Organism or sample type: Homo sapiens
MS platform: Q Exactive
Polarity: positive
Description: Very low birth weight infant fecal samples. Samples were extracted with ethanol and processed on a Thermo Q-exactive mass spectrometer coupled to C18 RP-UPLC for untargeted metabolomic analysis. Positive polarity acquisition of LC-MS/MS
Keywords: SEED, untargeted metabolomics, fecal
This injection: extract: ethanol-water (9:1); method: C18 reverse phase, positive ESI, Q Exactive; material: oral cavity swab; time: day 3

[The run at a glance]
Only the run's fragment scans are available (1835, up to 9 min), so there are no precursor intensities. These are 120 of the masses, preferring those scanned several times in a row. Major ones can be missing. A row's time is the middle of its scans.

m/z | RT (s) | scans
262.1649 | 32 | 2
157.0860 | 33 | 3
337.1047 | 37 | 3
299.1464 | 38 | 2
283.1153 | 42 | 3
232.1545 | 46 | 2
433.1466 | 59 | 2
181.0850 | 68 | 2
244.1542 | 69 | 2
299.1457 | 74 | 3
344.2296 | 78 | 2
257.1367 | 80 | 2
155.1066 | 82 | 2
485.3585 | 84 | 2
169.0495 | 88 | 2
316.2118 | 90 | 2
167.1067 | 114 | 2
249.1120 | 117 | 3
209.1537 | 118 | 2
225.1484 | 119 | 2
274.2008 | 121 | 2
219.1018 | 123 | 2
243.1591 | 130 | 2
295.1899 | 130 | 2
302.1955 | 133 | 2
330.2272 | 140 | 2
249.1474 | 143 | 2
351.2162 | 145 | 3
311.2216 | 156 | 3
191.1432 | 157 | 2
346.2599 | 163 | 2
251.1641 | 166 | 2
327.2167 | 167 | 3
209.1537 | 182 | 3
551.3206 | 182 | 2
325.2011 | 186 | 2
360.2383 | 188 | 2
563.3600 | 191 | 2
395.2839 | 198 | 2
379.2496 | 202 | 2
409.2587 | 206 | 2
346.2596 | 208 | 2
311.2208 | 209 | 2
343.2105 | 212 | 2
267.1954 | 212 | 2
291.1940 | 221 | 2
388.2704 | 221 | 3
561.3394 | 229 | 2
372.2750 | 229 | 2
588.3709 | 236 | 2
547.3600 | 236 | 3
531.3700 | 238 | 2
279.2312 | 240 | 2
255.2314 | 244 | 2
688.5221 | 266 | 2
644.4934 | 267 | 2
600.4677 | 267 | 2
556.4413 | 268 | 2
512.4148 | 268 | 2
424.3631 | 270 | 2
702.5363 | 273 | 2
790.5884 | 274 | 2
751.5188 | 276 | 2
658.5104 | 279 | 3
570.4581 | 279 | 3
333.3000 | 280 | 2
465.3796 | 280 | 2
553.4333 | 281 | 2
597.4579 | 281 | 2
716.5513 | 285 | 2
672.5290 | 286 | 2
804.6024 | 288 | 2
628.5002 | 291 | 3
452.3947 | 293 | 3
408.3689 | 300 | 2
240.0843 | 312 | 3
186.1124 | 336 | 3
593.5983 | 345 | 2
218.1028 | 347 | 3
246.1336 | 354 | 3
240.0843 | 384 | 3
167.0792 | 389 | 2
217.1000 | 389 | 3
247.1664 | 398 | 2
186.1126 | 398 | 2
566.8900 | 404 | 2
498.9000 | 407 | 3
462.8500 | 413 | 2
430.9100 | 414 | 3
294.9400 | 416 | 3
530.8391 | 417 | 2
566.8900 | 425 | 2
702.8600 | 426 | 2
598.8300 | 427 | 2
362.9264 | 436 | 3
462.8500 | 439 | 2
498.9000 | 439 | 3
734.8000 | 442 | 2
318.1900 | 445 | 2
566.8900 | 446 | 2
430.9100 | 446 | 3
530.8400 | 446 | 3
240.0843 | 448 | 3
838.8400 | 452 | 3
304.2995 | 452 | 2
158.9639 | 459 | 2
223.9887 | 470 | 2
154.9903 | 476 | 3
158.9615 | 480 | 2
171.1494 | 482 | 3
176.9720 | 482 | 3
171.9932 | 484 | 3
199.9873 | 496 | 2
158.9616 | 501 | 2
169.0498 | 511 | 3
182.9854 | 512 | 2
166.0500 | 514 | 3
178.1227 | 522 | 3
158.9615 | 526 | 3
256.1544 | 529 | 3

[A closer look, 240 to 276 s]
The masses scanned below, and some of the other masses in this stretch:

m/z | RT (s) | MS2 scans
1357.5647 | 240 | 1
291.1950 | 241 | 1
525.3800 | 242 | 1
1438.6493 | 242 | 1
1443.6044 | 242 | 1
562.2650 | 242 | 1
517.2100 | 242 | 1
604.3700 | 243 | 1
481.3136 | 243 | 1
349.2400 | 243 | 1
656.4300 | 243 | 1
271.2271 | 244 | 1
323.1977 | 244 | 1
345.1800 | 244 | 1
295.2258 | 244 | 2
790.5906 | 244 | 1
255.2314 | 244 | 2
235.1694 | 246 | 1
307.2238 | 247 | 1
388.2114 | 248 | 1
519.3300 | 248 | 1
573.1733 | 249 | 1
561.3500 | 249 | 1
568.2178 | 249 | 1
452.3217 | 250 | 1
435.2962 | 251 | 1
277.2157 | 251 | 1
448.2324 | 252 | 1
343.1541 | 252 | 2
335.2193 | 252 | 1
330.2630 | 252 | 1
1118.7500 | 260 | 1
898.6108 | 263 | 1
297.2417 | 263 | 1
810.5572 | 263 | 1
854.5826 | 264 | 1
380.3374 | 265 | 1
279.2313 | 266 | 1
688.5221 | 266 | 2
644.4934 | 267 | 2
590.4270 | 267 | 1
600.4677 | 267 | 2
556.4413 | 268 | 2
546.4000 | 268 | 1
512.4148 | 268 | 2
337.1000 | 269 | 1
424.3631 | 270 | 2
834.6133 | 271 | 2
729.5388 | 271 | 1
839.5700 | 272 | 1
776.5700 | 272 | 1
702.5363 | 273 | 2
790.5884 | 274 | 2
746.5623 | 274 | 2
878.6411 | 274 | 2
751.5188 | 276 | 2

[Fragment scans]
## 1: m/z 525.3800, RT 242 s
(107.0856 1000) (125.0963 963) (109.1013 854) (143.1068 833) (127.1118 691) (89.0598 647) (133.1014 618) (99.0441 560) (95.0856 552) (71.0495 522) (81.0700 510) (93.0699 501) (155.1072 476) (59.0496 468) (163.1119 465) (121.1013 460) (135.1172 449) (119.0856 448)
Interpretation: Assigned ions: 125.0963 C8H13O+, 107.0856 C8H11+. C30H53O7+; most likely C30H52O7 as [M+H]+. No structure assigned. Likely class: Prenol lipids.

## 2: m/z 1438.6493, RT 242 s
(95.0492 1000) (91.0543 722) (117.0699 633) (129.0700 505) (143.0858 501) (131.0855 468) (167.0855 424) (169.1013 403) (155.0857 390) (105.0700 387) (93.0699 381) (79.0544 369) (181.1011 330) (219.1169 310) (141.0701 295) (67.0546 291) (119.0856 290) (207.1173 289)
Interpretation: By mass alone: 143.0858 C11H11+, 131.0855 C10H11+, 129.0700 C10H9+, 117.0699 C9H9+, 91.0543 C7H7+.

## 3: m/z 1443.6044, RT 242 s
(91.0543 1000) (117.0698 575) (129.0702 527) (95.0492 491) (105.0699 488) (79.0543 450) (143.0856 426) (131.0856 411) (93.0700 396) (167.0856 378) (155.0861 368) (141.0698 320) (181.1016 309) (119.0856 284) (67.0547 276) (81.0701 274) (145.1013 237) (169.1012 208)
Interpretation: By mass alone: 129.0702 C10H9+, 117.0698 C9H9+, 105.0699 C8H9+, 91.0543 C7H7+, 79.0543 C6H7+.

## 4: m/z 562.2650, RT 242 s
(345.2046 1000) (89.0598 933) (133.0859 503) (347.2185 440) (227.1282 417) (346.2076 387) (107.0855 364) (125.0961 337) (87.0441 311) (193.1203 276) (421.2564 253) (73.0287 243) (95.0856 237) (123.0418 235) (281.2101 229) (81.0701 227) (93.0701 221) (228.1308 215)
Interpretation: By mass alone: 107.0855 C8H11+, 95.0856 C7H11+, 89.0598 C4H9O2+, 87.0441 C4H7O2+, 73.0287 C3H5O2+.

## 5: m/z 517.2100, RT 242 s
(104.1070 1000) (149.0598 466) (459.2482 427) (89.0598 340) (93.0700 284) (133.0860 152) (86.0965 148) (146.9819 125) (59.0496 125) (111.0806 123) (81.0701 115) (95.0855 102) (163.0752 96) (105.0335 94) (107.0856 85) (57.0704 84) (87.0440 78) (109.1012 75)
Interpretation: By mass alone: 104.1070 C5H14NO+, 93.0700 C7H9+, 89.0598 C4H9O2+, 86.0965 C5H12N+, 59.0496 C3H7O+.

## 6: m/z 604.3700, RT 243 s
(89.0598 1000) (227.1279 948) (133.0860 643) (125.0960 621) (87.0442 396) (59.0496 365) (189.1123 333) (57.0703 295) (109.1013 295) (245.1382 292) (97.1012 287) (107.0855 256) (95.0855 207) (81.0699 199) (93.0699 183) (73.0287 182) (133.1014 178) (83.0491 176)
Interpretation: C30H54NO11+; most likely C30H50O11 as [M+NH4]+. No structure assigned. This scan alone may not settle the call.

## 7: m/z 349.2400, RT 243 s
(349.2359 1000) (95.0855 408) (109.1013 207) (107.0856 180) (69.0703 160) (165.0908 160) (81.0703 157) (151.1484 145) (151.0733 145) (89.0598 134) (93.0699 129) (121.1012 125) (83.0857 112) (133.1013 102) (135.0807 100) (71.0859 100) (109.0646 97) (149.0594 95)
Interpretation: Candidate ion formulas, none certain: C21H33O4+ 0.62; C18H37O4S+ 0.36. The first would be C21H32O4 as [M+H]+. If C21H33O4+: fragment formulas: 165.0908 C10H13O2+, 109.1013 C8H13+, 107.0856 C8H11+, 95.0855 C7H11+, 81.0703 C6H9+, 69.0703 C5H9+.

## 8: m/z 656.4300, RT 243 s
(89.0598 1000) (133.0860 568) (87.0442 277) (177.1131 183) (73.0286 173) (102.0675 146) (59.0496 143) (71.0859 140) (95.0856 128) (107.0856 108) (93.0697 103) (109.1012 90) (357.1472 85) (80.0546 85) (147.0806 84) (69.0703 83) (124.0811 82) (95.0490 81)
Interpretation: By mass alone: 89.0598 C4H9O2+, 87.0442 C4H7O2+, 73.0286 C3H5O2+, 71.0859 C5H11+, 59.0496 C3H7O+.

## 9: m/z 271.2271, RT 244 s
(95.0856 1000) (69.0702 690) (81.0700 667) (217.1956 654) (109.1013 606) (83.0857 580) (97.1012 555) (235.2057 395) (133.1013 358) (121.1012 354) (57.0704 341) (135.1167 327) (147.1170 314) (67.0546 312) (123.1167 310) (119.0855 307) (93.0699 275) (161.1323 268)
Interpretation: Precursor loses 2 H2O to 235.2057, 3 H2O to 217.1956. Ion formula C16H31O3+; adduct and structure open. This scan alone may not settle the call.

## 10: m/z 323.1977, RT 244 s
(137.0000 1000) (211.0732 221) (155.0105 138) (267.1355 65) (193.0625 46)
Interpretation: [M+H]+ of C15H31O5P, probably butyl 3-dibutoxyphosphorylpropanoate, CCCCOC(=O)CCP(=O)(OCCCC)OCCCC. Likely class: Organic phosphonic acids and derivatives.
Structure candidates for C15H31O5P [M+H]+, most likely first: butyl 3-dibutoxyphosphorylpropanoate, CCCCOC(=O)CCP(=O)(OCCCC)OCCCC: 73%; none of these: 27%

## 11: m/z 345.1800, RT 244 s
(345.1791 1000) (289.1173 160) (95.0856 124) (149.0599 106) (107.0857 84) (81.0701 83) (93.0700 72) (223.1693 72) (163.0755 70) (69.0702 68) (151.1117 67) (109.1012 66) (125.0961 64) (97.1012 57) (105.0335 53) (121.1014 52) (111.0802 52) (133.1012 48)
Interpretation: Comes out with scan 10, and the two masses fit one molecule, C15H31O5P, as [M+H]+ there and [M+Na]+ here. Without that clue: Precursor loses C4H8 to 289.1173. By mass alone: 107.0857 C8H11+, 95.0856 C7H11+, 93.0700 C7H9+, 81.0701 C6H9+, 69.0702 C5H9+. Candidate ion formulas, none certain: C19H25N2O4+ 0.23.

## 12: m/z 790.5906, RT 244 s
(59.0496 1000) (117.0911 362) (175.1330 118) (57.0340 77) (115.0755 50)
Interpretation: Peaks explained: 117.0911 C6H13O2+, 59.0496 C3H7O+. [M+NH4]+ of C39H80O14, probably CC(O)COC(C)COC(C)COC(C)COC(C)COC(C)COC(C)COC(C)COC(C)COC(C)COC(C)COC(C)COC(C)CO. Likely class: Organooxygen compounds.
Structure candidates for C39H80O14 [M+NH4]+, most likely first: CC(O)COC(C)COC(C)COC(C)COC(C)COC(C)COC(C)COC(C)COC(C)COC(C)COC(C)COC(C)COC(C)CO: 77%; none of these: 23%

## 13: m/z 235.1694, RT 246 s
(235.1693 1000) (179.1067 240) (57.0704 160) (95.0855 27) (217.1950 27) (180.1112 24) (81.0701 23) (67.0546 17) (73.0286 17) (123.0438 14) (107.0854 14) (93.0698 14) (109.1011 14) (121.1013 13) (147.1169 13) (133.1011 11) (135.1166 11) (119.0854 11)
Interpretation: Precursor loses C4H8 to 179.1067. Assigned ions: 179.1067 C11H15O2+, 95.0855 C7H11+, 81.0701 C6H9+, 73.0286 C3H5O2+, 67.0546 C5H7+, 57.0704 C4H9+. [M+H]+ of C15H22O2, probably 3,5-Ditert-butyl-4-hydroxybenzaldehyde, CC(C)(C)c1cc(C=O)cc(C(C)(C)C)c1O.
Structure candidates for C15H22O2 [M+H]+, most likely first: 3,5-Ditert-butyl-4-hydroxybenzaldehyde, CC(C)(C)c1cc(C=O)cc(C(C)(C)C)c1O: 84%; 3,5-Di-tert-butylsalicylaldehyde, CC(C)(C)c1cc(C=O)c(O)c(C(C)(C)C)c1: 6%; none of these: 10%

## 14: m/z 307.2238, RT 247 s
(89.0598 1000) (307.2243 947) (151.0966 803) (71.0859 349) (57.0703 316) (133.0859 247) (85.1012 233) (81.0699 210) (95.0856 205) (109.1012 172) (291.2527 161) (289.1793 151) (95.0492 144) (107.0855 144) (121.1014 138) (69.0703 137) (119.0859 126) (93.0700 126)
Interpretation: Ion formula probably C19H31O3+. Possibly formed in the source.

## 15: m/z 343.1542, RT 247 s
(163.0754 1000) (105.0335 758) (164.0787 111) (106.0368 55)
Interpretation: Assigned ions: 163.0754 C10H11O2+, 105.0335 C7H5O+. [M+H]+ of C20H22O5; best candidate, uncertain: Di(propylene glycol) dibenzoate, CC(COCC(C)OC(=O)c1ccccc1)OC(=O)c1ccccc1. Likely class: Benzene and substituted derivatives.
Structure candidates for C20H22O5 [M+H]+, most likely first: Di(propylene glycol) dibenzoate, CC(COCC(C)OC(=O)c1ccccc1)OC(=O)c1ccccc1: 61%; 2-(2-benzoyloxypropoxy)propyl benzoate, CC(COC(=O)c1ccccc1)OCC(C)OC(=O)c1ccccc1: 11%; 3-(3-benzoyloxypropoxy)propyl benzoate, O=C(OCCCOCCCOC(=O)c1ccccc1)c1ccccc1: 10%; 2-(1-benzoyloxypropan-2-yloxy)propyl benzoate, CC(COC(=O)c1ccccc1)OC(C)COC(=O)c1ccccc1: 9%; none of these: 9%

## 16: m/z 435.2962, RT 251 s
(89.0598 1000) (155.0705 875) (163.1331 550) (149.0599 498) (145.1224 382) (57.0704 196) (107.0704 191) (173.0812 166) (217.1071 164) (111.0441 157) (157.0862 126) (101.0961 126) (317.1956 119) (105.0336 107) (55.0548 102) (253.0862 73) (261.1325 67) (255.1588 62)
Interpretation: Fragments: 155.0705 C8H11O3+, 89.0598 C4H9O2+. Putatively Bis[2-(2-butoxyethoxy)ethyl] hexandioate (C22H42O8, [M+H]+): CCCCOCCOCCOC(=O)CCCCC(=O)OCCOCCOCCCC

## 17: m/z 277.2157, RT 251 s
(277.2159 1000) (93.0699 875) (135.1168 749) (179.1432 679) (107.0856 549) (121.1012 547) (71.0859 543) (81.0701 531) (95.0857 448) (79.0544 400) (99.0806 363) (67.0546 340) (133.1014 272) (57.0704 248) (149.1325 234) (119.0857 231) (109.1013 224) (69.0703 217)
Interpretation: Ion formula C16H30NaO2+; adduct and structure open. Another ion of the same compound would help confirm this.

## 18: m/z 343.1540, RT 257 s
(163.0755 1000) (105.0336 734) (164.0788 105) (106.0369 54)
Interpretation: Fragments: 163.0755 C10H11O2+, 105.0336 C7H5O+. [M+H]+ of C20H22O5; best candidate, uncertain: Di(propylene glycol) dibenzoate, CC(COCC(C)OC(=O)c1ccccc1)OC(=O)c1ccccc1. Likely class: Benzene and substituted derivatives.
Structure candidates for C20H22O5 [M+H]+, most likely first: Di(propylene glycol) dibenzoate, CC(COCC(C)OC(=O)c1ccccc1)OC(=O)c1ccccc1: 61%; 2-(2-benzoyloxypropoxy)propyl benzoate, CC(COC(=O)c1ccccc1)OCC(C)OC(=O)c1ccccc1: 11%; 3-(3-benzoyloxypropoxy)propyl benzoate, O=C(OCCCOCCCOC(=O)c1ccccc1)c1ccccc1: 10%; 2-(1-benzoyloxypropan-2-yloxy)propyl benzoate, CC(COC(=O)c1ccccc1)OC(C)COC(=O)c1ccccc1: 9%; none of these: 9%

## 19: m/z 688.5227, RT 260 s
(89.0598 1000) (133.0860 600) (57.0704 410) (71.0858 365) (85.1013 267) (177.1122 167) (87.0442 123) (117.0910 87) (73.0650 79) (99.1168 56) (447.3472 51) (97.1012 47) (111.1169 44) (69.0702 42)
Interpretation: Fragment formulas: 133.0860 C6H13O3+, 89.0598 C4H9O2+. [M+NH4]+ of C34H70O12; a weak lead is CCCCCCCCCCCCOCCOCCOCCOCCOCCOCCOCCOCCOCCOCCOCCO or something close to it. Likely class: Organooxygen compounds.

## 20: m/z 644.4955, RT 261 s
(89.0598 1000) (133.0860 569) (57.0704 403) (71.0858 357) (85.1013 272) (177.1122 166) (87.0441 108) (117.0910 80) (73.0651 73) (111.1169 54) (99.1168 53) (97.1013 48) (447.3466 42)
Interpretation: Assigned product ions: 133.0860 C6H13O3+, 89.0598 C4H9O2+, 57.0704 C4H9+. [M+NH4]+ of C32H66O11; a weak lead is CCCCCCCCCCCCOCCOCCOCCOCCOCCOCCOCCOCCOCCOCCO or something close to it. Likely class: Organooxygen compounds.

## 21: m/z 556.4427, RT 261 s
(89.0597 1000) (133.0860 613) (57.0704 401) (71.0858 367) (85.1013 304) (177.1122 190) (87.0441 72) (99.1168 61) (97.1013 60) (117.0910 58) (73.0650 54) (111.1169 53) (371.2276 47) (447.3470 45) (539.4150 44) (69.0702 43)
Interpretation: Fragments: 177.1122 C8H17O4+, 133.0860 C6H13O3+, 89.0597 C4H9O2+, 85.1013 C6H13+, 71.0858 C5H11+, 57.0704 C4H9+. [M+NH4]+ of C28H58O9; probably Octaethylene glycol monododecyl ether, CCCCCCCCCCCCOCCOCCOCCOCCOCCOCCOCCOCCO or a near isomer. Likely class: Organooxygen compounds.

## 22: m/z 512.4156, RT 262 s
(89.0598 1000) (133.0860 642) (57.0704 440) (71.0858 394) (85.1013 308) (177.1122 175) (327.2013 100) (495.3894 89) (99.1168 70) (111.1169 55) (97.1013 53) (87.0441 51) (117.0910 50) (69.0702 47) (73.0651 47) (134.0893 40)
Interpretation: Fragment formulas: 133.0860 C6H13O3+, 89.0598 C4H9O2+, 71.0858 C5H11+, 57.0704 C4H9+. [M+NH4]+ of C26H54O8; a weak lead is Dodecylheptaglycol, CCCCCCCCCCCCOCCOCCOCCOCCOCCOCCOCCO or something close to it. Likely class: Organooxygen compounds.

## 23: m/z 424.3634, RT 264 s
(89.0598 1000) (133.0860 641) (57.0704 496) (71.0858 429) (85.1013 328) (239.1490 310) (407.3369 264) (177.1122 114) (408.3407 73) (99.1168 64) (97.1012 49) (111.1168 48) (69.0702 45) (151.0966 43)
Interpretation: Precursor loses NH3 to 407.3369. Peaks explained: 85.1013 C6H13+, 71.0858 C5H11+, 57.0704 C4H9+. [M+NH4]+ of C22H46O6; a weak lead is Laureth-5, CCCCCCCCCCCCOCCOCCOCCOCCOCCO or something close to it. Likely class: Organooxygen compounds.

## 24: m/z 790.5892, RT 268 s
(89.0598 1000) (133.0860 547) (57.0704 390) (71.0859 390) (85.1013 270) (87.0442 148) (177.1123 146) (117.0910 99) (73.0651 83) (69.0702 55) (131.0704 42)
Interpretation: Fragment formulas: 133.0860 C6H13O3+, 89.0598 C4H9O2+. C39H84NO14+; most likely C39H80O14 as [M+NH4]+. No structure assigned. Likely class: Organooxygen compounds.
Structure candidates for C39H80O14 [M+NH4]+, most likely first: CCCCCCCCCCCCCOCCOCCOCCOCCOCCOCCOCCOCCOCCOCCOCCOCCOCCO: 26%; CC(C)CCCCCCCCCCOCCOCCOCCOCCOCCOCCOCCOCCOCCOCCOCCOCCOCCO: 5%; none of these: 69%

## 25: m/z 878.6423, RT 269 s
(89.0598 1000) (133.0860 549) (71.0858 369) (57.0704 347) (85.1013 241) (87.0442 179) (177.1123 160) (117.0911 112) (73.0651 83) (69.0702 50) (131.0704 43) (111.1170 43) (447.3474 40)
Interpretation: Peaks explained: 133.0860 C6H13O3+, 89.0598 C4H9O2+, 87.0442 C4H7O2+, 85.1013 C6H13+, 71.0858 C5H11+, 57.0704 C4H9+. [M+NH4]+ of C43H88O16; a weak lead is CCCCCCCCCCCCCOCCOCCOCCOCCOCCOCCOCCOCCOCCOCCOCCOCCOCCOCCOCCO or something close to it. Likely class: Organooxygen compounds.
Structure candidates for C43H88O16 [M+NH4]+, most likely first: CCCCCCCCCCCCCOCCOCCOCCOCCOCCOCCOCCOCCOCCOCCOCCOCCOCCOCCOCCO: 28%; CC(C)CCCCCCCCCCOCCOCCOCCOCCOCCOCCOCCOCCOCCOCCOCCOCCOCCOCCOCCO: 7%; none of these: 65%

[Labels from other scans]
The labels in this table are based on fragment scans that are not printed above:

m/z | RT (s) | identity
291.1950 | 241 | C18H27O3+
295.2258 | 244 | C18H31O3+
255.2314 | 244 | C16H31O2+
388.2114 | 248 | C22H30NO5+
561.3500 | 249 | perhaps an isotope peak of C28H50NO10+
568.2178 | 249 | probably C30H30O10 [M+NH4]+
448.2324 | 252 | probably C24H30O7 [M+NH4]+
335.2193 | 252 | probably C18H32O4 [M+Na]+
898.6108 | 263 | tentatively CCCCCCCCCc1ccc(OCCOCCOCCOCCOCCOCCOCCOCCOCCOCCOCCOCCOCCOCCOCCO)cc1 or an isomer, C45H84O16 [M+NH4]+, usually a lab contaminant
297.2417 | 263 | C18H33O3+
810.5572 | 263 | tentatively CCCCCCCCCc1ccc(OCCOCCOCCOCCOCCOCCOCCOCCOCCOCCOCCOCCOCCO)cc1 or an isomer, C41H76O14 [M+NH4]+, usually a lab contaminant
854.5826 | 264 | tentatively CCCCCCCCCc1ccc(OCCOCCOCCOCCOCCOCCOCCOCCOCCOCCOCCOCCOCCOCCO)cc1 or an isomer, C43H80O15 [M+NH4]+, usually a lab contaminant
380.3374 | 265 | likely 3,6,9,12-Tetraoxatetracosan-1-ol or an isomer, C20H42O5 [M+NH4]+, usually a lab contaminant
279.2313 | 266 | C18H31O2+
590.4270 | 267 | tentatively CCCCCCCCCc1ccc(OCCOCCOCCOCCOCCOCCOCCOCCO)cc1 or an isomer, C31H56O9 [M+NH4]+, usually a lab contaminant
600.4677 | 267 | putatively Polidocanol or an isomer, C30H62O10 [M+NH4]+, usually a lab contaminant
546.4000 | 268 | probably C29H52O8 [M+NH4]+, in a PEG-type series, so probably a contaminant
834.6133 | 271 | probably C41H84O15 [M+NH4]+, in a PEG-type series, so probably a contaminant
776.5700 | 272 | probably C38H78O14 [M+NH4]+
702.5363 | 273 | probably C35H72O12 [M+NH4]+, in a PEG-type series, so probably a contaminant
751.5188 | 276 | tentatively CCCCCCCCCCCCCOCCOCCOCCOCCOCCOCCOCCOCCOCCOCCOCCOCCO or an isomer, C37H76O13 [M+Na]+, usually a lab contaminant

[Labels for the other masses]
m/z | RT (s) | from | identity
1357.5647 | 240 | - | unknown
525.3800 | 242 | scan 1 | probably C30H52O7 [M+H]+
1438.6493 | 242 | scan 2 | unknown
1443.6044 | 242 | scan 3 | unknown
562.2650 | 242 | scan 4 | unknown
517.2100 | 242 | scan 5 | unknown
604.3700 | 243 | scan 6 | probably C30H50O11 [M+NH4]+
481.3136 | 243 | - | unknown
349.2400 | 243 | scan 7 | unknown
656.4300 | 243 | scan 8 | unknown
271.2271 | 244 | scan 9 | probably C16H31O3+
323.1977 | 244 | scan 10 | likely butyl 3-dibutoxyphosphorylpropanoate, C15H31O5P [M+H]+, usually a lab contaminant
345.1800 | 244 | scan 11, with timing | probably [M+Na]+ of the molecule that gives 323.1977 (likely butyl 3-dibutoxyphosphorylpropanoate), usually a lab contaminant
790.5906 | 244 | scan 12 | likely CC(O)COC(C)COC(C)COC(C)COC(C)COC(C)COC(C)COC(C)COC(C)COC(C)COC(C)COC(C)COC(C)CO, C39H80O14 [M+NH4]+, usually a lab contaminant
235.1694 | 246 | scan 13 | likely 3,5-Ditert-butyl-4-hydroxybenzaldehyde, C15H22O2 [M+H]+, usually a lab contaminant
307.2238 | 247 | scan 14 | tentatively C19H31O3+
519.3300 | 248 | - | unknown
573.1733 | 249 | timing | probably [M+Na]+ of the molecule that gives 568.2178 (C30H30O10)
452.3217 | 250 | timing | probably [M+NH4]+ of the molecule that gives 435.2962 (putatively Bis[2-(2-butoxyethoxy)ethyl] hexandioate), usually a lab contaminant
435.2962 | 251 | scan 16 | putatively Bis[2-(2-butoxyethoxy)ethyl] hexandioate, C22H42O8 [M+H]+, usually a lab contaminant
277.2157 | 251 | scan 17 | probably C16H30NaO2+
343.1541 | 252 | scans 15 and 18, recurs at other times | tentatively Di(propylene glycol) dibenzoate, C20H22O5 [M+H]+, usually a lab contaminant (perhaps background, or a peak's tail)
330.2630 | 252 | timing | probably [M+NH4]+ of the molecule that gives 335.2193 (C18H32O4)
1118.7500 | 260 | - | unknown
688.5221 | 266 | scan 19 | tentatively CCCCCCCCCCCCOCCOCCOCCOCCOCCOCCOCCOCCOCCOCCOCCO or an isomer, C34H70O12 [M+NH4]+, usually a lab contaminant
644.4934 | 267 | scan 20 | tentatively CCCCCCCCCCCCOCCOCCOCCOCCOCCOCCOCCOCCOCCOCCO or an isomer, C32H66O11 [M+NH4]+, usually a lab contaminant
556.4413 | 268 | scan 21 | likely Octaethylene glycol monododecyl ether or an isomer, C28H58O9 [M+NH4]+, usually a lab contaminant
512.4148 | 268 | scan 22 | tentatively Dodecylheptaglycol or an isomer, C26H54O8 [M+NH4]+, usually a lab contaminant
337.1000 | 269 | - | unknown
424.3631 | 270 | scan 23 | tentatively Laureth-5 or an isomer, C22H46O6 [M+NH4]+, usually a lab contaminant
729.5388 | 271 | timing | probably [M+H]+ of the molecule that gives 751.5188 (C37H76O13), usually a lab contaminant
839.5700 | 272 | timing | probably [M+Na]+ of the molecule that gives 834.6133 (C41H84O15), in a PEG-type series, so probably a contaminant
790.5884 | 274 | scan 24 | probably C39H80O14 [M+NH4]+, in a PEG-type series, so probably a contaminant
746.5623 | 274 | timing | probably [M+NH4]+ of the molecule that gives 751.5188 (C37H76O13), usually a lab contaminant
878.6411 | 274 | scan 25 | tentatively CCCCCCCCCCCCCOCCOCCOCCOCCOCCOCCOCCOCCOCCOCCOCCOCCOCCOCCOCCO or an isomer, C43H88O16 [M+NH4]+, usually a lab contaminant

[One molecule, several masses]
- At 244 s, 2 masses probably come from one molecule, likely butyl 3-dibutoxyphosphorylpropanoate (C15H31O5P), usually a lab contaminant: 323.1977 [M+H]+ and 345.1800 [M+Na]+.
- At 249 s, 2 masses probably come from one molecule, C30H30O10: 568.2178 [M+NH4]+ and 573.1733 [M+Na]+.
- At 251 s, 2 masses probably come from one molecule, putatively Bis[2-(2-butoxyethoxy)ethyl] hexandioate (C22H42O8), usually a lab contaminant: 435.2962 [M+H]+ and 452.3217 [M+NH4]+.
- At 252 s, 2 masses probably come from one molecule, C18H32O4: 335.2193 [M+Na]+ and 330.2630 [M+NH4]+.
- At 271 s, 2 masses probably come from one molecule, C41H84O15, in a PEG-type series, so probably a contaminant: 834.6133 [M+NH4]+ and 839.5700 [M+Na]+.
- At 276 s, 3 masses probably come from one molecule, tentatively CCCCCCCCCCCCCOCCOCCOCCOCCOCCOCCOCCOCCOCCOCCOCCOCCO or an isomer (C37H76O13), usually a lab contaminant: 751.5188 [M+Na]+, 729.5388 [M+H]+ and 746.5623 [M+NH4]+.